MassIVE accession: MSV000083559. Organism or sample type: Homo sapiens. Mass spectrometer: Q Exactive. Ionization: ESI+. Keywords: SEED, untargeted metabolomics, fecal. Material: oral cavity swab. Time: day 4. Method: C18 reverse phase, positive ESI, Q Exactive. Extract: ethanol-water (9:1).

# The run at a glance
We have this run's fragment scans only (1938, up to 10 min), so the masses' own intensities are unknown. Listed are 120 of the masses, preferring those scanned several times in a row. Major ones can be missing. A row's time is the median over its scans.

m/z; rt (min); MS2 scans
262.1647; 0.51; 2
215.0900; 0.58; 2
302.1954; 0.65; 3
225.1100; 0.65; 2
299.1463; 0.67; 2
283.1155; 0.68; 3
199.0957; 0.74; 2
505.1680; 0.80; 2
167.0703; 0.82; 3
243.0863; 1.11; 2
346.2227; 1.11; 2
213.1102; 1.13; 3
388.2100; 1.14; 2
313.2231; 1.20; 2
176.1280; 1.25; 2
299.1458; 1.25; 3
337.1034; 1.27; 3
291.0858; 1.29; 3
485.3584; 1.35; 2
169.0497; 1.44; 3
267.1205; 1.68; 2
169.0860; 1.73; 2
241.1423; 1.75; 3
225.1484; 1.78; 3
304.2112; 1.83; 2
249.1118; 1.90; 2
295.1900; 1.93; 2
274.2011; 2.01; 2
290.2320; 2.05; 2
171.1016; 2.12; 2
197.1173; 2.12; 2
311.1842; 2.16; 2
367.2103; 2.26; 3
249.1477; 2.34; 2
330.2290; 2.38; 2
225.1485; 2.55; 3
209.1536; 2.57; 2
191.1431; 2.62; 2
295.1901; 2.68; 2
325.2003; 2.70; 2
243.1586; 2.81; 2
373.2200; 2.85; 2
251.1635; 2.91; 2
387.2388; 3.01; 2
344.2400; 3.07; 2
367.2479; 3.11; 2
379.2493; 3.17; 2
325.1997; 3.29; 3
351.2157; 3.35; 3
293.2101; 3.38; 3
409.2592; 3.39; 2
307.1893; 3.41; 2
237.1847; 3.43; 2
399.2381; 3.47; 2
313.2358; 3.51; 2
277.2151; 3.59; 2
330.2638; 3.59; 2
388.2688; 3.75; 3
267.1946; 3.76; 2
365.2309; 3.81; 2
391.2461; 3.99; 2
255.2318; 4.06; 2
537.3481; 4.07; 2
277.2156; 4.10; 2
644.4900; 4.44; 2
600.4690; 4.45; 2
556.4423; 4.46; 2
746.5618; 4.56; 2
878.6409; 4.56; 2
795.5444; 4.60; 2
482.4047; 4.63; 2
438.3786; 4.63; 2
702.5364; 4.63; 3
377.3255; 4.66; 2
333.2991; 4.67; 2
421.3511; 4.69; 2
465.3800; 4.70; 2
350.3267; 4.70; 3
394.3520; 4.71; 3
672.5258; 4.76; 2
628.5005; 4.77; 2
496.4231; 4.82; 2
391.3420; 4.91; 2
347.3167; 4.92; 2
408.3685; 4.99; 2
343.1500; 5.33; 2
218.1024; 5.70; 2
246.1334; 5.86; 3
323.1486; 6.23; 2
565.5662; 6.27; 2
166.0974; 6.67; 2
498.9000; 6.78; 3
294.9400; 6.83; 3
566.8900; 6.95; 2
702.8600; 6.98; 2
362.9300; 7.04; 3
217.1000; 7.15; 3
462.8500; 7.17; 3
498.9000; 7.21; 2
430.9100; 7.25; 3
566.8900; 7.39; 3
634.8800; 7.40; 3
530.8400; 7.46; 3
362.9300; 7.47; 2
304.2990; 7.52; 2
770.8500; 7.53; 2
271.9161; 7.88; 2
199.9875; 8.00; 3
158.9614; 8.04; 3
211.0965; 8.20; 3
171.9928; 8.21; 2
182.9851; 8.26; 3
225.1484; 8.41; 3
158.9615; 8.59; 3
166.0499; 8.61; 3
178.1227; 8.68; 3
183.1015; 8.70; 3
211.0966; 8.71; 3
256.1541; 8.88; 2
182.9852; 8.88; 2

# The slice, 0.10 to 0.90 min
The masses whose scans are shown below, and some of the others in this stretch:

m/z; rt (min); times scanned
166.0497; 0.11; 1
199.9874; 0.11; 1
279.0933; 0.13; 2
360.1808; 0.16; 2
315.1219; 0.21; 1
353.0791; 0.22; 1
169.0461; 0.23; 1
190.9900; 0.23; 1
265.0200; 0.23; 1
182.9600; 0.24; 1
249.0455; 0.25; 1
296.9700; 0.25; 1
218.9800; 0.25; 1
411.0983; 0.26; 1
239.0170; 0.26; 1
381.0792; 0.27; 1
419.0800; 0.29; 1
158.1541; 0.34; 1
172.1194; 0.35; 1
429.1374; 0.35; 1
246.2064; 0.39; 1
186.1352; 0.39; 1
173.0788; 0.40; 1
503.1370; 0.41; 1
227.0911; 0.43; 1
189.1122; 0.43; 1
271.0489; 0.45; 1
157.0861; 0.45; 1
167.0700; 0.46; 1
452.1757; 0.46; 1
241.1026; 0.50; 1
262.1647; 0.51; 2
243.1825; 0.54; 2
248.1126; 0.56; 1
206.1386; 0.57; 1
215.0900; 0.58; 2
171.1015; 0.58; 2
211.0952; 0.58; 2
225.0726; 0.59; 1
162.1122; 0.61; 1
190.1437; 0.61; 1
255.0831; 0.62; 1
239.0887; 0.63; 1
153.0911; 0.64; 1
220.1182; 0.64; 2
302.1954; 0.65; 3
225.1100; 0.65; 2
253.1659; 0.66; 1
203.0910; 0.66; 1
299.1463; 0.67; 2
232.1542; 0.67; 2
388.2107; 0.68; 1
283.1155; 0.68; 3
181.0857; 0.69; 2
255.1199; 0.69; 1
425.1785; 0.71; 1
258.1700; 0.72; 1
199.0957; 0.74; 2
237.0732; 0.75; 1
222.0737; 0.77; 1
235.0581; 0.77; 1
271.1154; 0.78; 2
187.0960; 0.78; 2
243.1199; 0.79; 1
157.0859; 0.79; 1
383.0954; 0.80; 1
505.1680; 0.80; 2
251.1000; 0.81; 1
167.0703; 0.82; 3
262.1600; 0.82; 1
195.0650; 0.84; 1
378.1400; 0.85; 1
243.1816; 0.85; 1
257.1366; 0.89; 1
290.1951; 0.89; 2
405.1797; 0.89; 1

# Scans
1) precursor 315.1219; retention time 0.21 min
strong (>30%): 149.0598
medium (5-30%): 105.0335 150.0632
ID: [M+H]+ of C18H18O5, probably Diethylene glycol dibenzoate, O=C(OCCOCCOC(=O)c1ccccc1)c1ccccc1.
Candidates for C18H18O5 [M+H]+, with the chance of each: Diethylene glycol dibenzoate, O=C(OCCOCCOC(=O)c1ccccc1)c1ccccc1: 0.84 | something else: 0.16
Assigned peaks: m/z 105.0335 C7H5O+ benzoyl | m/z 149.0598 C9H9O2+

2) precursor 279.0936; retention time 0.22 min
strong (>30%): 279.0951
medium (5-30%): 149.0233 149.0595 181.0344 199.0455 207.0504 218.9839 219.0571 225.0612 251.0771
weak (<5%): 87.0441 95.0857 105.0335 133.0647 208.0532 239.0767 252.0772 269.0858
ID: Likely calcium adduct ion: CaC10H23O4S+.

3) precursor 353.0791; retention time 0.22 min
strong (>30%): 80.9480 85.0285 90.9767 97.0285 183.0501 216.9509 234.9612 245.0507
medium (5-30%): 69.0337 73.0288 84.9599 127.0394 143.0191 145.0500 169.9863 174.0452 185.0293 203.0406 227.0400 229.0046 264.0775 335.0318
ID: Fragments with one fitting formula: 85.0285 C4H5O2+, 73.0288 C3H5O2+.

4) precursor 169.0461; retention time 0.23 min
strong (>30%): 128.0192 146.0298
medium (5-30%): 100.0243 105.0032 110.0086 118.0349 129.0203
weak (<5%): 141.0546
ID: Likely magnesium adduct ion: MgC5H9N2O3+. A better scan would help confirm this.

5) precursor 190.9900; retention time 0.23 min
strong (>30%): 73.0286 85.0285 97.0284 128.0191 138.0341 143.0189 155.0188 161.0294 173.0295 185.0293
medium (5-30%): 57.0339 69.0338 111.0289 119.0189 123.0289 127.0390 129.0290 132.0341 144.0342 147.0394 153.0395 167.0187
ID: Not annotated.

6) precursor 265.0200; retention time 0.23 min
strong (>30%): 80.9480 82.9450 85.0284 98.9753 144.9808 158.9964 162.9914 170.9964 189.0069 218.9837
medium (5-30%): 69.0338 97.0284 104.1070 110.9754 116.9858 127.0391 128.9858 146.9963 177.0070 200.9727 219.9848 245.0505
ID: Fragments with one fitting formula: 85.0284 C4H5O2+.

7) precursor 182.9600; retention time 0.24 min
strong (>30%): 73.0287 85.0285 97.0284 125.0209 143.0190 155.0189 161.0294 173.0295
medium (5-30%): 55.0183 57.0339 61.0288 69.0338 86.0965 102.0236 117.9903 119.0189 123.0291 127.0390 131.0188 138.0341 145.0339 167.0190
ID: Unknown.

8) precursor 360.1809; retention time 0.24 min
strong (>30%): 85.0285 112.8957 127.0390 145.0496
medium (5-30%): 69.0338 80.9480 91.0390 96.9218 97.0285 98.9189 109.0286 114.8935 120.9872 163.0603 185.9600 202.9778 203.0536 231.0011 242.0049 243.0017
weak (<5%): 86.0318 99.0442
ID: [M+NH4]+ of C20H22O5; a weak lead is Di(propylene glycol) dibenzoate, CC(COCC(C)OC(=O)c1ccccc1)OC(=O)c1ccccc1 or something close to it. Likely class: Benzene and substituted derivatives. A better scan would help confirm this.
Candidates for C20H22O5 [M+NH4]+, with the chance of each: Di(propylene glycol) dibenzoate, CC(COCC(C)OC(=O)c1ccccc1)OC(=O)c1ccccc1: 0.29 | 2-(2-benzoyloxypropoxy)propyl benzoate, CC(COC(=O)c1ccccc1)OCC(C)OC(=O)c1ccccc1: 0.15 | 2-(1-benzoyloxypropan-2-yloxy)propyl benzoate, CC(COC(=O)c1ccccc1)OC(C)COC(=O)c1ccccc1: 0.08 | 3-(3-benzoyloxypropoxy)propyl benzoate, O=C(OCCCOCCCOC(=O)c1ccccc1)c1ccccc1: 0.04 | something else: 0.44
Assigned peaks: m/z 69.0338 C4H5O+ | m/z 85.0285 C4H5O2+ | m/z 91.0390 C3H7O3+ | m/z 97.0285 C5H5O2+ | m/z 99.0442 C5H7O2+ | m/z 109.0286 C6H5O2+ | m/z 127.0390 C6H7O3+ | m/z 145.0496 C6H9O4+ | m/z 163.0603 C6H11O5+

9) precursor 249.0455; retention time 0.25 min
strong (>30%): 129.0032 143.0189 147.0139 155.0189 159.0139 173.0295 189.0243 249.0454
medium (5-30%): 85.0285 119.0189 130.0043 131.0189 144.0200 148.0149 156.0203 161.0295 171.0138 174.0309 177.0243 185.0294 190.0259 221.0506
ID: Neutral losses: C2H4O2 to 189.0243. Ranked ion formulas (unconfirmed): C6H9N4O7+ 0.24.

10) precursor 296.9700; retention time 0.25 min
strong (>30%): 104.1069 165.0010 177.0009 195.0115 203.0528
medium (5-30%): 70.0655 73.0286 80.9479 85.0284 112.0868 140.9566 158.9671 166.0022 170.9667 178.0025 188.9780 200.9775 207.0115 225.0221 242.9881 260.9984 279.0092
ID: Likely calcium adduct ion: CaC5H9N2O8S+.

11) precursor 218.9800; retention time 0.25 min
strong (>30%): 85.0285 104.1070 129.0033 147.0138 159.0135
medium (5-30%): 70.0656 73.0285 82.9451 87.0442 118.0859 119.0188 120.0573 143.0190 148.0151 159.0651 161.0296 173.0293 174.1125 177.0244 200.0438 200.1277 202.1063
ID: Reads as inorganic or metal-containing ion. A better scan would help confirm this.

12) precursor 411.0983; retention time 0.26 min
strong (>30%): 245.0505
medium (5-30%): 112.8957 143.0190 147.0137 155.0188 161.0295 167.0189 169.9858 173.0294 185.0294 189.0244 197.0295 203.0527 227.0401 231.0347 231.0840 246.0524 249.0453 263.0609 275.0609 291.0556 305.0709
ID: Neutral losses: C6H12O6 to 231.0347. Ranked ion formulas (unconfirmed): C12H19N4O12+ 0.13; C19H20N2NaO5S+ 0.08.

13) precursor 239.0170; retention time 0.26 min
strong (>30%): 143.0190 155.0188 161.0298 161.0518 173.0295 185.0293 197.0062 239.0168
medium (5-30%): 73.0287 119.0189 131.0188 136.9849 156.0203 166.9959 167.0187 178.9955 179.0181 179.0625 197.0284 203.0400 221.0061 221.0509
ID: Neutral losses: H2O to 221.0061, HCl to 203.0400, C2H2O to 197.0062, C2H4O2 to 178.9955. Fragments with one fitting formula: 73.0287 C3H5O2+.

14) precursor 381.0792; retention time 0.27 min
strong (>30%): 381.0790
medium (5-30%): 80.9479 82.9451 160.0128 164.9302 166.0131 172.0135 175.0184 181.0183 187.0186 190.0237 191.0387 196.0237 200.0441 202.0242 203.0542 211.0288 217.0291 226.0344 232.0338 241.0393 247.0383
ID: Best ion formula, uncertain: C15H18NaO10+. A better scan would help confirm this.

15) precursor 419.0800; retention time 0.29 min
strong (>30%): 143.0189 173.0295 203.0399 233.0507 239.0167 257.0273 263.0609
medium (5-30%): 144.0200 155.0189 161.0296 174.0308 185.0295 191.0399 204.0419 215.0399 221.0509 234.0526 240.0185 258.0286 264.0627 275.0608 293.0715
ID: Neutral losses: C6H10O5 to 257.0273, C6H12O6 to 239.0167.

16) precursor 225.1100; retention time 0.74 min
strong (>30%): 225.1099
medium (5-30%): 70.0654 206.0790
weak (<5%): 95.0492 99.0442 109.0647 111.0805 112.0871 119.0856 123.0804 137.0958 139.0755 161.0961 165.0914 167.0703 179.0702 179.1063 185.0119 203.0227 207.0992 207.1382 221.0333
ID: Neutral losses: H2O to 207.0992. Fragments with one fitting formula: 70.0654 C4H8N+.

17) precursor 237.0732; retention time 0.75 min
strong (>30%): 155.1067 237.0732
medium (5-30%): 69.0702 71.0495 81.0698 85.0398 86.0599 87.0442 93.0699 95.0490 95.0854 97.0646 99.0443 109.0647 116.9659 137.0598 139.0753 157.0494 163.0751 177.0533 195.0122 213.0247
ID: Ion C10H14NaO5+, likely [M+Na]+ of C10H14O5; structure open.
Assigned peaks: m/z 69.0702 C5H9+ | m/z 71.0495 C4H7O+ | m/z 81.0698 C6H9+ | m/z 87.0442 C4H7O2+ | m/z 93.0699 C7H9+ | m/z 95.0490 C6H7O+ | m/z 95.0854 C7H11+ | m/z 97.0646 C6H9O+ | m/z 99.0443 C5H7O2+ | m/z 109.0647 C7H9O+ | m/z 137.0598 C8H9O2+ | m/z 139.0753 C8H11O2+ | m/z 157.0494 C7H9O4+ | m/z 163.0751 C10H11O2+ | m/z 177.0533 C8H10NaO3+ | m/z 237.0732 C10H14NaO5+ (precursor)

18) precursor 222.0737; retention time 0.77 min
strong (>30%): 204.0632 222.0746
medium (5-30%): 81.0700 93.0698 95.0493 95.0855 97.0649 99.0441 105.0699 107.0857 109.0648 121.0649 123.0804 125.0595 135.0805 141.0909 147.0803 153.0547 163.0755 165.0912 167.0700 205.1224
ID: Ion C9H13NNaO4+, likely [M+Na]+ of C9H13NO4; structure open. A better scan would help confirm this.
Assigned peaks: m/z 81.0700 C6H9+ | m/z 93.0698 C7H9+ | m/z 95.0493 C6H7O+ | m/z 95.0855 C7H11+ | m/z 97.0649 C6H9O+ | m/z 99.0441 C5H7O2+ | m/z 105.0699 C8H9+ | m/z 107.0857 C8H11+ | m/z 109.0648 C7H9O+ | m/z 121.0649 C8H9O+ | m/z 125.0595 C7H9O2+ | m/z 135.0805 C9H11O+ | m/z 141.0909 C8H13O2+ | m/z 153.0547 C8H9O3+ | m/z 167.0700 C9H11O3+ | m/z 204.0632 C9H11NNaO3+ | m/z 222.0746 C9H13NNaO4+ (precursor)

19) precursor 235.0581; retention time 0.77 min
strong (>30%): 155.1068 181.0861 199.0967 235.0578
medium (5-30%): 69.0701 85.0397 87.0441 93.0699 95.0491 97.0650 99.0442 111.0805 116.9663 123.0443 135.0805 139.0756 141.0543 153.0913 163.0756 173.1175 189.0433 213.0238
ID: Fragments with one fitting formula: 93.0699 C7H9+, 87.0441 C4H7O2+, 85.0397 C3H5N2O+, 69.0701 C5H9+.

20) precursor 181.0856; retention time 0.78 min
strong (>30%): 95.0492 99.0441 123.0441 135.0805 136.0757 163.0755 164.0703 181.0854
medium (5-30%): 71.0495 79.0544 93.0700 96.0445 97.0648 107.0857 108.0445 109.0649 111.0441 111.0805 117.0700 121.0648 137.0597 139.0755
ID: The ion is C10H13O3+. A better scan would help confirm this.
Assigned peaks: m/z 71.0495 C4H7O+ | m/z 79.0544 C6H7+ | m/z 93.0700 C7H9+ | m/z 95.0492 C6H7O+ | m/z 97.0648 C6H9O+ | m/z 99.0441 C5H7O2+ | m/z 107.0857 C8H11+ | m/z 109.0649 C7H9O+ | m/z 111.0441 C6H7O2+ | m/z 111.0805 C7H11O+ | m/z 117.0700 C9H9+ | m/z 121.0648 C8H9O+ | m/z 123.0441 C7H7O2+ | m/z 135.0805 C9H11O+ | m/z 137.0597 C8H9O2+ | m/z 139.0755 C8H11O2+ | m/z 163.0755 C10H11O2+ | m/z 181.0854 C10H13O3+ (precursor)

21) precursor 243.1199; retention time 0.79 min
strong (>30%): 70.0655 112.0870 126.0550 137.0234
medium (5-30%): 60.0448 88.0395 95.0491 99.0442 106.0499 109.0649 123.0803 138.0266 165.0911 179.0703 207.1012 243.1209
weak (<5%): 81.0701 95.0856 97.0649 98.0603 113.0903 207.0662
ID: Fragments with one fitting formula: 106.0499 C3H8NO3+, 60.0448 C2H6NO+.

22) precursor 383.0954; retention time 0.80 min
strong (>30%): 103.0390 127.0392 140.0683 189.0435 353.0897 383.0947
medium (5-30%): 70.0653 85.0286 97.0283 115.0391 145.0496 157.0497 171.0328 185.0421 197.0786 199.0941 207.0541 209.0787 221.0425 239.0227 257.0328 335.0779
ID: Ion C15H20NaO10+, likely [M+Na]+ of C15H20O10; structure open.
Assigned peaks: m/z 85.0286 C4H5O2+ | m/z 97.0283 C5H5O2+ | m/z 103.0390 C4H7O3+ | m/z 115.0391 C5H7O3+ | m/z 127.0392 C6H7O3+ | m/z 145.0496 C6H9O4+ | m/z 157.0497 C7H9O4+ | m/z 185.0421 C6H10NaO5+ | m/z 197.0786 C8H14NaO4+ | m/z 199.0941 C8H16NaO4+ | m/z 209.0787 C9H14NaO4+ | m/z 221.0425 C9H10NaO5+ | m/z 383.0947 C15H20NaO10+ (precursor)

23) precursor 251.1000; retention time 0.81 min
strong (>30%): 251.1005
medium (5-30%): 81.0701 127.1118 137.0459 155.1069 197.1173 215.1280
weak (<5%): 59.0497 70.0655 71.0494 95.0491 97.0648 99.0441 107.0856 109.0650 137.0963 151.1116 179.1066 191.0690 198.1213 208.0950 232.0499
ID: Best ion formula, uncertain: C10H16N2NaO4+. Another ion of the same compound would help confirm this.
Assigned peaks: m/z 59.0497 C3H7O+ | m/z 70.0655 C4H8N+ | m/z 71.0494 C4H7O+ | m/z 81.0701 C6H9+ | m/z 95.0491 C6H7O+ | m/z 97.0648 C6H9O+ | m/z 99.0441 C5H7O2+ | m/z 107.0856 C8H11+ | m/z 109.0650 C7H9O+ | m/z 127.1118 C8H15O+ | m/z 137.0963 C9H13O+ | m/z 155.1069 C9H15O2+ | m/z 191.0690 C9H12NaO3+ | m/z 208.0950 C9H15NNaO3+ | m/z 251.1005 C10H16N2NaO4+ (precursor)

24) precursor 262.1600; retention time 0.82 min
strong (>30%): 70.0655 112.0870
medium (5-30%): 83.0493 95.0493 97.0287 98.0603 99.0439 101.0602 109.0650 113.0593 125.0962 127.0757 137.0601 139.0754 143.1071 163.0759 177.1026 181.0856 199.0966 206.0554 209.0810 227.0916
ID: Fragments with one fitting formula: 101.0602 C5H9O2+, 70.0655 C4H8N+.

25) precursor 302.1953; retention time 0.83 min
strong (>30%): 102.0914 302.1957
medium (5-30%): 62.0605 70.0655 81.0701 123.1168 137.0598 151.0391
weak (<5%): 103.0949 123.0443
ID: [M+H]+ of C15H27NO5; best candidate, uncertain: CC1(C)CC(OC(=O)CCC(=O)O)CC(C)(C)N1CCO.
Candidates for C15H27NO5 [M+H]+, with the chance of each: CC1(C)CC(OC(=O)CCC(=O)O)CC(C)(C)N1CCO: 0.61 | CC1(C)CC(O)CC(C)(C)N1CCOC(=O)CCC(=O)O: 0.05 | CCON1C(C)(C)CC(OC(=O)CCC(=O)O)CC1(C)C: 0.04 | CC(O)N1C(C)(C)CC(OC(=O)CCC(=O)O)CC1(C)C: 0.03 | something else: 0.27
Assigned peaks: m/z 62.0605 C2H8NO+ | m/z 70.0655 C4H8N+ | m/z 81.0701 C6H9+ | m/z 102.0914 C5H12NO+ | m/z 123.0443 C7H7O2+ | m/z 123.1168 C9H15+ | m/z 137.0598 C8H9O2+ | m/z 151.0391 C8H7O3+ | m/z 302.1957 C15H28NO5+ (precursor)

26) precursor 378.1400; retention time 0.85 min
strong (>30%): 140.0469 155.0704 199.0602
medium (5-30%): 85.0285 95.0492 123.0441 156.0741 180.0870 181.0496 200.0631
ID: Comes out with scan 22, and together they fit one molecule, C15H20O10, as [M+Na]+ there and [M+NH4]+ here. [M+NH4]+ of C15H20O10: Glucosyringic acid, COc1cc(C(=O)O)cc(OC)c1OC1OC(CO)C(O)C(O)C1O, or an isomer much like it. Likely class: Tannins.
Candidates for C15H20O10 [M+NH4]+, with the chance of each: Glucosyringic acid, COc1cc(C(=O)O)cc(OC)c1OC1OC(CO)C(O)C(O)C1O: 0.40 | Benzoic acid + 1O, 2MeO, O-Hex, COc1cc(C(=O)OC2OC(CO)C(O)C(O)C2O)cc(OC)c1O: 0.12 | something else: 0.48
Assigned peaks: m/z 85.0285 C4H5O2+ | m/z 95.0492 C6H7O+ | m/z 123.0441 C7H7O2+ | m/z 140.0469 C7H8O3+• | m/z 155.0704 C8H11O3+ | m/z 180.0870 C6H14NO5+ | m/z 181.0496 C9H9O4+ | m/z 199.0602 C9H11O5+

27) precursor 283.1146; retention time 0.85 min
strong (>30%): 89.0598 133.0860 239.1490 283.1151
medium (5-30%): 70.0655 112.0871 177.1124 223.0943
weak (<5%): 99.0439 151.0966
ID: Fragments with one fitting formula: 89.0598 C4H9O2+, 70.0655 C4H8N+.

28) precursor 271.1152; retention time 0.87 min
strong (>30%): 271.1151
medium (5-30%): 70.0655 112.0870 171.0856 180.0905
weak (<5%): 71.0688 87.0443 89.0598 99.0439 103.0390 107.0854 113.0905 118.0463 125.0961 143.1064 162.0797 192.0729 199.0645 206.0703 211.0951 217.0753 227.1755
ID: Fragments with one fitting formula: 107.0854 C8H11+, 103.0390 C4H7O3+, 89.0598 C4H9O2+, 87.0443 C4H7O2+, 70.0655 C4H8N+.

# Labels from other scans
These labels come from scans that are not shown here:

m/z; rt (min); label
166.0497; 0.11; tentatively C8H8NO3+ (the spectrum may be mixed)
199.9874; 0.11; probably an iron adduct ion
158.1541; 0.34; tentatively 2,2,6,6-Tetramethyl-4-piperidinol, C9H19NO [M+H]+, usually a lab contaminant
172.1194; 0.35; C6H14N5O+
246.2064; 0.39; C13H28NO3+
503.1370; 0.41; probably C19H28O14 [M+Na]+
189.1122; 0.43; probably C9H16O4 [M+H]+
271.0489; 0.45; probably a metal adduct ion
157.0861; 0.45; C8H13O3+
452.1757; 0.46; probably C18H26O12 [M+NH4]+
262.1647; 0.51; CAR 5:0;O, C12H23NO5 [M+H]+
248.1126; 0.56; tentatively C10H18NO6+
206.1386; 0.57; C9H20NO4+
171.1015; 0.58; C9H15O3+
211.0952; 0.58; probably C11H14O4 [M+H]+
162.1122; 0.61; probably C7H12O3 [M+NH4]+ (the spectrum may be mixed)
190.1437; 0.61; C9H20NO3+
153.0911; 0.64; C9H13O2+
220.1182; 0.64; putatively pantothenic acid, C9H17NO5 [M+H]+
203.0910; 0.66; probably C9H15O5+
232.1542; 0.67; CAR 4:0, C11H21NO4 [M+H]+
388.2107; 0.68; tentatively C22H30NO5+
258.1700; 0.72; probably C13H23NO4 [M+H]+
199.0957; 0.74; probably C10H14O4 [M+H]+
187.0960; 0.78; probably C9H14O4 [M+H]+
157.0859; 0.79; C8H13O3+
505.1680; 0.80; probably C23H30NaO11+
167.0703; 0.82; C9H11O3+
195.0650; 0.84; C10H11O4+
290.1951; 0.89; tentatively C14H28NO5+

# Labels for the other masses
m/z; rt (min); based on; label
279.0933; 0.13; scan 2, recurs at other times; probably a calcium adduct ion (perhaps background, or a peak's tail)
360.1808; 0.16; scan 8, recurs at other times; tentatively Di(propylene glycol) dibenzoate or an isomer, C20H22O5 [M+NH4]+, usually a lab contaminant (perhaps background, or a peak's tail)
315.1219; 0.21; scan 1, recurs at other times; likely Diethylene glycol dibenzoate, C18H18O5 [M+H]+, usually a lab contaminant (perhaps background, or a peak's tail)
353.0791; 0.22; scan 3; unlabelled
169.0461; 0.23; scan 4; probably a magnesium adduct ion
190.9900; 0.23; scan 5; unlabelled
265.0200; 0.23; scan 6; unlabelled
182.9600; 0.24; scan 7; unlabelled
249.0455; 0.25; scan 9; unlabelled
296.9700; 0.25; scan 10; probably a calcium adduct ion
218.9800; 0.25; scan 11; probably an inorganic or metal-containing ion
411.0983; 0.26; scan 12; unlabelled
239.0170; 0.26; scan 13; unlabelled
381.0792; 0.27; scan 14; tentatively C15H18NaO10+
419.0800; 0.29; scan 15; unlabelled
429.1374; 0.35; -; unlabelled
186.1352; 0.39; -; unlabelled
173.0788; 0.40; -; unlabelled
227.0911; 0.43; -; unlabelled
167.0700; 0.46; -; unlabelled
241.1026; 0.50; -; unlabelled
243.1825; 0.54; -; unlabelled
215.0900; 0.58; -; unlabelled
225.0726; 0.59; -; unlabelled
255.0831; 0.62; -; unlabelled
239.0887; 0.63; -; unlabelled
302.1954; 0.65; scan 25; tentatively CC1(C)CC(OC(=O)CCC(=O)O)CC(C)(C)N1CCO, C15H27NO5 [M+H]+, usually a lab contaminant
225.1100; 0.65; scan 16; unlabelled
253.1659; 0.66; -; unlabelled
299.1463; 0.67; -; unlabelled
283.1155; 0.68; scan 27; unlabelled
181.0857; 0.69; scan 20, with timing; probably [M+H-H2O]+ of the molecule that gives 199.0957 (C10H14O4)
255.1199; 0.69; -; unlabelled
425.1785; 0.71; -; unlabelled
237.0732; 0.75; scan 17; probably C10H14O5 [M+Na]+
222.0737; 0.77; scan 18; probably C9H13NO4 [M+Na]+
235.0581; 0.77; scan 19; unlabelled
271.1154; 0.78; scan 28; unlabelled
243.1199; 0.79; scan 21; unlabelled
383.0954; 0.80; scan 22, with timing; probably [M+Na]+ of the molecule that gives 378.1400 (Glucosyringic acid or an isomer)
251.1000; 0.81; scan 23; tentatively C10H16N2NaO4+
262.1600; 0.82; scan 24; unlabelled
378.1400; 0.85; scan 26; Glucosyringic acid or an isomer, C15H20O10 [M+NH4]+
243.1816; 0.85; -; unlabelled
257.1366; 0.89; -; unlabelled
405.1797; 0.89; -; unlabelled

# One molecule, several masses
- At 0.74 min, 2 masses probably come from one molecule, C10H14O4: 199.0957 [M+H]+ and 181.0857 [M+H-H2O]+.
- At 0.85 min, 2 masses probably come from one molecule, Glucosyringic acid or an isomer (C15H20O10): 378.1400 [M+NH4]+ and 383.0954 [M+Na]+.